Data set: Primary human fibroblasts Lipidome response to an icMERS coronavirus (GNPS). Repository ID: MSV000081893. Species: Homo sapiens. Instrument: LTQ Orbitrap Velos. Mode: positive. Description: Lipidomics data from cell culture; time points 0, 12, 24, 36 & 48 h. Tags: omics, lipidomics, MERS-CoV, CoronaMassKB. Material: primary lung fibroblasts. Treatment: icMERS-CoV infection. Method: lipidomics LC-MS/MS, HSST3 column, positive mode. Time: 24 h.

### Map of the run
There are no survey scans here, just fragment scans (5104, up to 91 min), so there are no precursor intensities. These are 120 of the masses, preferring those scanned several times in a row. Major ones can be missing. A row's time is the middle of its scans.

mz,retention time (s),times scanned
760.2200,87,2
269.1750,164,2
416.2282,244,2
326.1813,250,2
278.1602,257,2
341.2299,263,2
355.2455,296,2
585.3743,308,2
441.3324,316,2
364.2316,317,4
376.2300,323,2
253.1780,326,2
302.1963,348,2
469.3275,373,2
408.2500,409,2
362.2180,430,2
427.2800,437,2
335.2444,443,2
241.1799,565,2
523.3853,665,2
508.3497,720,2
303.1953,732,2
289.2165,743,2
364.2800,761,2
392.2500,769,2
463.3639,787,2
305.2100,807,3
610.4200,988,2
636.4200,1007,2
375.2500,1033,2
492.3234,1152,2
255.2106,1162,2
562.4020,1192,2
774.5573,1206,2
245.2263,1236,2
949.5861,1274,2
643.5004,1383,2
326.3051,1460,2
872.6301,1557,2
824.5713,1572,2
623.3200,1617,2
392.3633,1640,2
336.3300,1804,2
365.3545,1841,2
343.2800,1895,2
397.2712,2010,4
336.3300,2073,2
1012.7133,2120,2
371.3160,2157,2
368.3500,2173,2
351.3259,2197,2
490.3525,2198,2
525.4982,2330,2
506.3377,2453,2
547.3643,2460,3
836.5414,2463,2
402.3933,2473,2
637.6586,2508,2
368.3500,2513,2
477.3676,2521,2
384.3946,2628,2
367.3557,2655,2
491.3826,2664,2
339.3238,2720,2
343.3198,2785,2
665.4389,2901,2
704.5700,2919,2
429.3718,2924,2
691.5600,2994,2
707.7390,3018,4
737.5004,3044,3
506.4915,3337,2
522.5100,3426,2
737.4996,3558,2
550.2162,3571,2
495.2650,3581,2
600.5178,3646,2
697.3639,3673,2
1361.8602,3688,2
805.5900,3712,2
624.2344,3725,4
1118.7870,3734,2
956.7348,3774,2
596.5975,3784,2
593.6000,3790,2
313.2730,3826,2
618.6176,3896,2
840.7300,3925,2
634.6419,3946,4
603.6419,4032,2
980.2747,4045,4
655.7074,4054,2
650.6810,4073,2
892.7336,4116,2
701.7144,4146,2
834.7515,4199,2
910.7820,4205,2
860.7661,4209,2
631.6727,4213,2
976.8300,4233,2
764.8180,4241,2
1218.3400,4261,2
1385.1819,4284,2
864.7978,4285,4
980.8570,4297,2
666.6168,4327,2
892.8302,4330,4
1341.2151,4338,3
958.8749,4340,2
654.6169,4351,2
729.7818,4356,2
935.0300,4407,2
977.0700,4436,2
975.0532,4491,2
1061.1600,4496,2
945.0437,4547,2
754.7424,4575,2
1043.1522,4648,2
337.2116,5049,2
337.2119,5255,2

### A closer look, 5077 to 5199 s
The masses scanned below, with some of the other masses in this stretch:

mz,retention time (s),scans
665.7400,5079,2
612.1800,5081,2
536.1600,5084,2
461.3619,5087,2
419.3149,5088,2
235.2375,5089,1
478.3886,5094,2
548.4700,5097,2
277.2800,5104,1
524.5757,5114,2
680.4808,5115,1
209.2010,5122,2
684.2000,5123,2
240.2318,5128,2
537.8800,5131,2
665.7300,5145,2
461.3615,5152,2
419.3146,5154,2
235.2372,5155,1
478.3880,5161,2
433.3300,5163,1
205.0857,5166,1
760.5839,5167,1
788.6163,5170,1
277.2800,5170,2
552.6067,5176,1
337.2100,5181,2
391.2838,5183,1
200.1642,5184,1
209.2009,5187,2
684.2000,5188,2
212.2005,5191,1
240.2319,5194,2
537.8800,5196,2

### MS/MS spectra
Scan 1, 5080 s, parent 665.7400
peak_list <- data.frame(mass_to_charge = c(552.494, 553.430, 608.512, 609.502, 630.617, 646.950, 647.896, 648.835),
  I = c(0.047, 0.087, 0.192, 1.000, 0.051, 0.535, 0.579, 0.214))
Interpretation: Likely inorganic or metal-containing ion. This scan alone may not settle the call. Estimated probability 0.72.

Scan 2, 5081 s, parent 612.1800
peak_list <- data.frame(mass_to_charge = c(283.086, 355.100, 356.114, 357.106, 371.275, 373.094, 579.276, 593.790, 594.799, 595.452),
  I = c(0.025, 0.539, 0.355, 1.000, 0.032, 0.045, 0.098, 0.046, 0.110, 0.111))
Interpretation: Likely siloxane background ion. This scan alone may not settle the call. Estimated probability 0.92.

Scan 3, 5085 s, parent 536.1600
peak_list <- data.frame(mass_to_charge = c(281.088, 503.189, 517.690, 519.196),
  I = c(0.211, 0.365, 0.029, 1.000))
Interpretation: Likely siloxane background ion. This scan alone may not settle the call. Estimated probability 0.93.

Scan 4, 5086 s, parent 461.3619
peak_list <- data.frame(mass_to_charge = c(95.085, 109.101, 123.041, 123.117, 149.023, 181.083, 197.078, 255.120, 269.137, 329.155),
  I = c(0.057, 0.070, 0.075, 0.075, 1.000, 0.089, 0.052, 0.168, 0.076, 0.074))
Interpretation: Ion C29H49O4+, likely [M+H]+ of C29H48O4; structure open. Estimated probability 0.89. Class: Benzene and substituted derivatives. This scan alone may not settle the call.
Annotated peaks:
95.085 C7H11+
109.101 C8H13+
123.117 C9H15+
149.023 C8H5O3+
Candidates for C29H48O4 [M+H]+, with the chance of each:
1-O-decyl 2-O-undecyl benzene-1,2-dicarboxylate, CCCCCCCCCCCOC(=O)c1ccccc1C(=O)OCCCCCCCCCC: 19%
2-henicosoxycarbonylbenzoic acid, CCCCCCCCCCCCCCCCCCCCCOC(=O)c1ccccc1C(=O)O: 9%
none of these: 72%

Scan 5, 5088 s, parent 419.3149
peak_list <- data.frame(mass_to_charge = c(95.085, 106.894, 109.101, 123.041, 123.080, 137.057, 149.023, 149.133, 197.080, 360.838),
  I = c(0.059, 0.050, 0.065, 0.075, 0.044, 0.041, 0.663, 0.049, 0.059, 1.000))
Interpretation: Ion C26H43O4+, likely [M+H]+ of C26H42O4; structure open. Some main peaks are unassigned, so the spectrum may be mixed.

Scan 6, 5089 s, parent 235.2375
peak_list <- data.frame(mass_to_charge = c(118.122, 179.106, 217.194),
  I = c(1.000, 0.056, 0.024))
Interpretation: Ion formula C12H31N2O2+; adduct and structure open. Estimated probability 0.97.
Annotated peaks:
118.122 C6H16NO+

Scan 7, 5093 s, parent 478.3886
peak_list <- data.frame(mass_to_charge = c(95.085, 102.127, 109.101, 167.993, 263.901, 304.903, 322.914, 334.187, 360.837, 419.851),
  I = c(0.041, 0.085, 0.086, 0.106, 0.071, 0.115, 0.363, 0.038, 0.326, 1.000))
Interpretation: Best ion formula, uncertain: C29H52NO4+. Another ion of the same compound would help confirm this. Some main peaks are unassigned, so the spectrum may be mixed.

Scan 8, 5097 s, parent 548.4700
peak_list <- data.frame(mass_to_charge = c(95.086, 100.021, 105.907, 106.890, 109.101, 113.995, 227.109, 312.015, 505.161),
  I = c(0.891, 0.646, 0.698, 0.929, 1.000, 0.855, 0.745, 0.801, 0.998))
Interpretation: Best ion formula, uncertain: C34H62NO4+. This scan alone may not settle the call.

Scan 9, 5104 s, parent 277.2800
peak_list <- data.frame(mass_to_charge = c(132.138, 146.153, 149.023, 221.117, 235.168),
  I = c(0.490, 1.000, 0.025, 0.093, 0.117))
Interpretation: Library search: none. Formula: undetermined.

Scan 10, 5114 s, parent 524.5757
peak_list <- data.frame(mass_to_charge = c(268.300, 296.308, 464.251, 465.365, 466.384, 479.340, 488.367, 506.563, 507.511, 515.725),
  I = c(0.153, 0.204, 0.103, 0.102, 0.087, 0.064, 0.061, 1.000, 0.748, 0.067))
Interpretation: Best ion formula, uncertain: C35H74NO+. This scan alone may not settle the call. Estimated probability 0.86.
Annotated peaks:
268.300 C18H38N+
506.563 C35H72N+ loss of H2O
Candidates for C35H73NO [M+H]+, with the chance of each:
N-heptadecyl-N-octadecylhydroxylamine, CCCCCCCCCCCCCCCCCCN(O)CCCCCCCCCCCCCCCCC: 11%
18-(heptadecylamino)octadecan-7-ol, CCCCCCCCCCCCCCCCCNCCCCCCCCCCCC(O)CCCCCC: 4%
none of these: 85%

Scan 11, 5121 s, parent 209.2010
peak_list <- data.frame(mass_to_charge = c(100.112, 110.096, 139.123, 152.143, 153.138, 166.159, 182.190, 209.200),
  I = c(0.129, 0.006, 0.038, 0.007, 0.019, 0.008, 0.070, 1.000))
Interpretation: Ion C13H25N2+, likely [M+H]+ of C13H24N2; structure open. Estimated probability 0.82.
Annotated peaks:
100.112 C6H14N+
110.096 C7H12N+ loss of C6H13N
139.123 C8H15N2+ loss of C5H10
152.143 C10H18N+ loss of C3H7N
153.138 C9H17N2+ loss of C4H8
166.159 C11H20N+ loss of C2H5N
182.190 C12H24N+ loss of HCN
209.200 C13H25N2+ precursor

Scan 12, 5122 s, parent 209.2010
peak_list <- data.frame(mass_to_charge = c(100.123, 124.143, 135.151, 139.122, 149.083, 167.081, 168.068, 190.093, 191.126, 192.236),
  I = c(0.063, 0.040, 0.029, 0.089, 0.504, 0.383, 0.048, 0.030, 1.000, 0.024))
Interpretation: Ion formula C13H25N2+; adduct and structure open. This scan alone may not settle the call. Some main peaks are unassigned, so the spectrum may be mixed.

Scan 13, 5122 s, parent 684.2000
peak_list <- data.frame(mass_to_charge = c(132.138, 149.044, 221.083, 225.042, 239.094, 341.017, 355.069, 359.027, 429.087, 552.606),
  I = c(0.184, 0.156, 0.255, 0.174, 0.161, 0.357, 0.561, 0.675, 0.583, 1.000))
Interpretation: Likely siloxane background ion. Estimated probability 0.95.

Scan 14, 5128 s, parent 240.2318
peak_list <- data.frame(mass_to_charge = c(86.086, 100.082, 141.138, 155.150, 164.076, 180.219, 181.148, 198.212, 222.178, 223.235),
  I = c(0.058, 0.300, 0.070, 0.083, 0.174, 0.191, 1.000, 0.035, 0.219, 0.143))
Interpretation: Best ion formula, uncertain: C15H30NO+. This scan alone may not settle the call. Some main peaks are unassigned, so the spectrum may be mixed.

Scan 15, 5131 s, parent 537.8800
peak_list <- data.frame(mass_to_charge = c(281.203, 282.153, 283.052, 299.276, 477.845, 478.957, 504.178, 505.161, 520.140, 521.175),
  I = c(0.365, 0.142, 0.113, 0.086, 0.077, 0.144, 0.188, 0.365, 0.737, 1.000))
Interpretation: Likely inorganic or metal-containing ion. This scan alone may not settle the call. Estimated probability 0.78.

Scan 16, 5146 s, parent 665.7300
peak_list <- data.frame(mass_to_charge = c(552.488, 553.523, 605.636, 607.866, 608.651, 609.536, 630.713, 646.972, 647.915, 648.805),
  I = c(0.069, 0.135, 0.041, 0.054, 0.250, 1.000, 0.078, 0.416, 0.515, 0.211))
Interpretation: Likely inorganic or metal-containing ion. This scan alone may not settle the call. Estimated probability 0.52.

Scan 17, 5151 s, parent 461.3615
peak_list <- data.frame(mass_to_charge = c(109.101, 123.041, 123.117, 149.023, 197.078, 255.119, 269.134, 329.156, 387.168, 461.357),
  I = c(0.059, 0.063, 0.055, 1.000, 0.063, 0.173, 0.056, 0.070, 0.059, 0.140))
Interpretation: Ion C29H49O4+, likely [M+H]+ of C29H48O4; structure open. Estimated probability 0.90. Class: Benzene and substituted derivatives. This scan alone may not settle the call.
Annotated peaks:
109.101 C8H13+
123.117 C9H15+
149.023 C8H5O3+
461.357 C29H49O4+ precursor
Candidates for C29H48O4 [M+H]+, with the chance of each:
1-O-decyl 2-O-undecyl benzene-1,2-dicarboxylate, CCCCCCCCCCCOC(=O)c1ccccc1C(=O)OCCCCCCCCCC: 19%
2-henicosoxycarbonylbenzoic acid, CCCCCCCCCCCCCCCCCCCCCOC(=O)c1ccccc1C(=O)O: 9%
none of these: 72%

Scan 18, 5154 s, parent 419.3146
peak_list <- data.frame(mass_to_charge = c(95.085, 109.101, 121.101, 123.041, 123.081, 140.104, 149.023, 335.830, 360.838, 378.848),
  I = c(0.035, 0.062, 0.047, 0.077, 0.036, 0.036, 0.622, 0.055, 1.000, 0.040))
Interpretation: Best ion formula, uncertain: C26H43O4+. This scan alone may not settle the call. Some main peaks are unassigned, so the spectrum may be mixed.

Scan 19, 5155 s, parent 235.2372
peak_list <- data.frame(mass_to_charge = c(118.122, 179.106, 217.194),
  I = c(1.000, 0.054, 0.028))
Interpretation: Ion formula C12H31N2O2+; adduct and structure open. Estimated probability 0.97.
Annotated peaks:
118.122 C6H16NO+

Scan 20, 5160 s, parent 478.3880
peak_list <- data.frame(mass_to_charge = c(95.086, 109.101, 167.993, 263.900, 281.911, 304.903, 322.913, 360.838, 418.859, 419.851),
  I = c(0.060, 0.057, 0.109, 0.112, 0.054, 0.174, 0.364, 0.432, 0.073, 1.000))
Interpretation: Best ion formula, uncertain: C29H52NO4+. Another ion of the same compound would help confirm this. Some main peaks are unassigned, so the spectrum may be mixed.

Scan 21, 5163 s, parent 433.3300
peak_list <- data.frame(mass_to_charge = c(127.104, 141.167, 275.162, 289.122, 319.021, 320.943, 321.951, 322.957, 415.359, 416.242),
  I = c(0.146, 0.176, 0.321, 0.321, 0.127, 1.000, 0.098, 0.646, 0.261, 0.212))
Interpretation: Best ion formula, uncertain: C27H45O4+. Some main peaks are unassigned, so the spectrum may be mixed.

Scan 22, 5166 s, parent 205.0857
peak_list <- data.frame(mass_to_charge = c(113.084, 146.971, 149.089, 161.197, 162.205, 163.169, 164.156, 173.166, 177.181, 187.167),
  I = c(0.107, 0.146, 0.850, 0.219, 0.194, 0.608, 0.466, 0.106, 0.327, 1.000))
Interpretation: Ion formula C12H13O3+; adduct and structure open. This scan alone may not settle the call. Some main peaks are unassigned, so the spectrum may be mixed.

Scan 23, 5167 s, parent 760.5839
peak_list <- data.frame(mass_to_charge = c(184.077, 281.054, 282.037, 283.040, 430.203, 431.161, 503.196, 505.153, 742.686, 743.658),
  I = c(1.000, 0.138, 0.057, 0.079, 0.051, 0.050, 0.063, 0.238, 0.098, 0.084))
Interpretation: Ion formula C42H83NO8P+; adduct and structure open.

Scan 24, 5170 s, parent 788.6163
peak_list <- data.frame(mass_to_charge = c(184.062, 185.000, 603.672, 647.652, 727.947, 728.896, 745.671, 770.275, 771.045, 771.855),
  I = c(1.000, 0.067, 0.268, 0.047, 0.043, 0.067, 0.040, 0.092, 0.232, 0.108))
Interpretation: Best ion formula, uncertain: C44H87NO8P+.

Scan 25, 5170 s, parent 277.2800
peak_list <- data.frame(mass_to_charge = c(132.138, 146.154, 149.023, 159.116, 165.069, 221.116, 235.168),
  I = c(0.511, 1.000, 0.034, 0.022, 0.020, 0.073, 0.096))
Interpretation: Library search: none. Formula: undetermined.

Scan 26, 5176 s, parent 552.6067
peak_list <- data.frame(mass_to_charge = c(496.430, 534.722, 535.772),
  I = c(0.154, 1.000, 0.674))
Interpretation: Best ion formula, uncertain: C37H78NO+.

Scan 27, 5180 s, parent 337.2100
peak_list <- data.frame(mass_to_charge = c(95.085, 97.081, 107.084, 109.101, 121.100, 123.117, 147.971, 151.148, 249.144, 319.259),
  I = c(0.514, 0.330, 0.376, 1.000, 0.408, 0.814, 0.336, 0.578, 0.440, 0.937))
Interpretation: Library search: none. Formula: undetermined. By mass alone: 151.148 C11H19+, 123.117 C9H15+, 109.101 C8H13+.

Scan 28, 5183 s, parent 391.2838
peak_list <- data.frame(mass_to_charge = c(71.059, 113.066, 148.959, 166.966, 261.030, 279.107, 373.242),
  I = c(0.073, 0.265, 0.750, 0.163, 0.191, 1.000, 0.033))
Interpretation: Ion formula C24H39O4+; adduct and structure open. This scan alone may not settle the call. Some main peaks are unassigned, so the spectrum may be mixed.

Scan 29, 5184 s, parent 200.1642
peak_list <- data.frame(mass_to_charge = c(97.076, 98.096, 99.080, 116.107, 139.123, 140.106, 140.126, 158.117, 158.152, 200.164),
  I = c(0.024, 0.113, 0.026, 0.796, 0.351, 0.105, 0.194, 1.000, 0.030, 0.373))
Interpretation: Ion C11H22NO2+, likely [M+H]+ of C11H21NO2; structure open. Estimated probability 0.74.
Annotated peaks:
98.096 C6H12N+
116.107 C6H14NO+ loss of C5H8O
140.106 C8H14NO+ loss of C3H8O
158.117 C8H16NO2+ loss of C3H6
200.164 C11H22NO2+ precursor

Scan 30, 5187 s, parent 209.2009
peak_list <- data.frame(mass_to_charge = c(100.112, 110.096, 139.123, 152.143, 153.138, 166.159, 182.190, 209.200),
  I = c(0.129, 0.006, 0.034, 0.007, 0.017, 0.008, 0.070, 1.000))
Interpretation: Ion C13H25N2+, likely [M+H]+ of C13H24N2; structure open. Estimated probability 0.82.
Annotated peaks:
100.112 C6H14N+
110.096 C7H12N+ loss of C6H13N
139.123 C8H15N2+ loss of C5H10
152.143 C10H18N+ loss of C3H7N
153.138 C9H17N2+ loss of C4H8
166.159 C11H20N+ loss of C2H5N
182.190 C12H24N+ loss of HCN
209.200 C13H25N2+ precursor

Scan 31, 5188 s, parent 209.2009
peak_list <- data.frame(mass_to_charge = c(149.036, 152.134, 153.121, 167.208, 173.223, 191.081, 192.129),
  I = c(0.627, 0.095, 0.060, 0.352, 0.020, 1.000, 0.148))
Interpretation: Ion formula C13H25N2+; adduct and structure open. This scan alone may not settle the call. Some main peaks are unassigned, so the spectrum may be mixed.

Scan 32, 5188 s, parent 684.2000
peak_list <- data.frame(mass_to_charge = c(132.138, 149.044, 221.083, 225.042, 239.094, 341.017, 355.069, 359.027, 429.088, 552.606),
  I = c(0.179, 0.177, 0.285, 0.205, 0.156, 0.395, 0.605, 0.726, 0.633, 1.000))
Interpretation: Likely siloxane background ion. Estimated probability 0.95.

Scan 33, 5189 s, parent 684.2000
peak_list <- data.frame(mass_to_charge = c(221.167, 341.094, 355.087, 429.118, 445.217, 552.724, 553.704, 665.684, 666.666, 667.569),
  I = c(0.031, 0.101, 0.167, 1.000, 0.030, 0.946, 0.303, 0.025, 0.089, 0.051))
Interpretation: Likely siloxane background ion. This scan alone may not settle the call. Estimated probability 0.93.

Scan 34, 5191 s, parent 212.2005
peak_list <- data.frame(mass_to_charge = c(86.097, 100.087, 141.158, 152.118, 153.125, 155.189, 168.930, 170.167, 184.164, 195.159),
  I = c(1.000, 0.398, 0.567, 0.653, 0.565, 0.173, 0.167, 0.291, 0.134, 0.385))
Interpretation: Ion C13H26NO+, likely [M+H]+ of C13H25NO; structure open. Some main peaks are unassigned, so the spectrum may be mixed.

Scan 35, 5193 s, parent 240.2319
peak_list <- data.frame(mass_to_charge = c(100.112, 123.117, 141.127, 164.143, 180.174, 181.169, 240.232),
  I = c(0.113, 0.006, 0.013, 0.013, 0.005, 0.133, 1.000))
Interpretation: Best ion formula, uncertain: C15H30NO+.

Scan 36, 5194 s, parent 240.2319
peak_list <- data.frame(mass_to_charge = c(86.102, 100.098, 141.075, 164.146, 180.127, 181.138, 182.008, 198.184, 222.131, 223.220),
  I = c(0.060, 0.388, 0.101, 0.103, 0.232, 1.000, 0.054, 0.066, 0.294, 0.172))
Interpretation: Best ion formula, uncertain: C15H30NO+. This scan alone may not settle the call. Some main peaks are unassigned, so the spectrum may be mixed.

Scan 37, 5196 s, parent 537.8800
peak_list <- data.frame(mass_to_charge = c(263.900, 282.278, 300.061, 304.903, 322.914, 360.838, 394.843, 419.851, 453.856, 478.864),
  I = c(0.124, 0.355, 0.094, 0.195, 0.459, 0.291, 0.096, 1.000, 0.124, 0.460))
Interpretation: Likely inorganic or metal-containing ion. Estimated probability 0.80.

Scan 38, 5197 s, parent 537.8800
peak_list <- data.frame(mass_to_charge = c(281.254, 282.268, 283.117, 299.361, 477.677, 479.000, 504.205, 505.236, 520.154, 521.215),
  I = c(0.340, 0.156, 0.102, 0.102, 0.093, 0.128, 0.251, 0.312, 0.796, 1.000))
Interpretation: Likely inorganic or metal-containing ion. This scan alone may not settle the call. Estimated probability 0.78.

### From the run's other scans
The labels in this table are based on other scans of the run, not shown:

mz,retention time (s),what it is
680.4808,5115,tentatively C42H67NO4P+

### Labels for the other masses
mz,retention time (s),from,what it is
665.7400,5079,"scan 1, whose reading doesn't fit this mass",unknown
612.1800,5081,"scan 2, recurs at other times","probably a siloxane background ion (perhaps background, or a peak's tail)"
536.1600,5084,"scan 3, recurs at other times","probably a siloxane background ion (perhaps background, or a peak's tail)"
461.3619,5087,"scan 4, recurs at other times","probably C29H48O4 [M+H]+ (perhaps background, or a peak's tail)"
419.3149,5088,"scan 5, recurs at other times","probably C26H42O4 [M+H]+ (the spectrum may be mixed) (perhaps background, or a peak's tail)"
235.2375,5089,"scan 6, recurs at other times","C12H31N2O2+ (perhaps background, or a peak's tail)"
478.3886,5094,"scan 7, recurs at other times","tentatively C29H52NO4+ (the spectrum may be mixed) (perhaps background, or a peak's tail)"
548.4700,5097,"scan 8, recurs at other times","tentatively C34H62NO4+ (perhaps background, or a peak's tail)"
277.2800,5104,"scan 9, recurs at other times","unknown (perhaps background, or a peak's tail)"
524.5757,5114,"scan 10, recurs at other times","tentatively C35H74NO+ (perhaps background, or a peak's tail)"
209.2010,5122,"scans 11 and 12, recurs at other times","probably C13H24N2 [M+H]+ (perhaps background, or a peak's tail)"
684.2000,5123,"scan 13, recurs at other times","probably a siloxane background ion (perhaps background, or a peak's tail)"
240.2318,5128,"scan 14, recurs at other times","tentatively C15H30NO+ (the spectrum may be mixed) (perhaps background, or a peak's tail)"
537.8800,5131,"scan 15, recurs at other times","probably an inorganic or metal-containing ion (perhaps background, or a peak's tail)"
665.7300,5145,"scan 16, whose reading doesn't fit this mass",unknown
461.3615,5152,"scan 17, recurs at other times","probably C29H48O4 [M+H]+ (perhaps background, or a peak's tail)"
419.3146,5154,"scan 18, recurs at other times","tentatively C26H43O4+ (the spectrum may be mixed) (perhaps background, or a peak's tail)"
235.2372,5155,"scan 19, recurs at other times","C12H31N2O2+ (perhaps background, or a peak's tail)"
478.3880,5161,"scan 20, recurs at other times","tentatively C29H52NO4+ (the spectrum may be mixed) (perhaps background, or a peak's tail)"
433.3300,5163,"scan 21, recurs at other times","tentatively C27H45O4+ (the spectrum may be mixed) (perhaps background, or a peak's tail)"
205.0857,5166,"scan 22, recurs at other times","probably C12H13O3+ (the spectrum may be mixed) (perhaps background, or a peak's tail)"
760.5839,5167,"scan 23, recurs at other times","probably C42H83NO8P+ (perhaps background, or a peak's tail)"
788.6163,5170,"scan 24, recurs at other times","tentatively C44H87NO8P+ (perhaps background, or a peak's tail)"
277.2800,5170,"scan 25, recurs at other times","unknown (perhaps background, or a peak's tail)"
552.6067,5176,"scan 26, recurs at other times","tentatively C37H78NO+ (perhaps background, or a peak's tail)"
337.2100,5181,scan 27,unknown
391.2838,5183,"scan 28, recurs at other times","probably C24H39O4+ (the spectrum may be mixed) (perhaps background, or a peak's tail)"
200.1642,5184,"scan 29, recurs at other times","probably C11H21NO2 [M+H]+ (perhaps background, or a peak's tail)"
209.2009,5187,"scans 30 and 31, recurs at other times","probably C13H24N2 [M+H]+ (perhaps background, or a peak's tail)"
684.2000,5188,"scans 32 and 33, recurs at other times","probably a siloxane background ion (perhaps background, or a peak's tail)"
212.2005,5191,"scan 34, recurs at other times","probably C13H25NO [M+H]+ (the spectrum may be mixed) (perhaps background, or a peak's tail)"
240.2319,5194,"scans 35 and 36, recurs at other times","tentatively C15H30NO+ (perhaps background, or a peak's tail)"
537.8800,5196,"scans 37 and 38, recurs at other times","probably an inorganic or metal-containing ion (perhaps background, or a peak's tail)"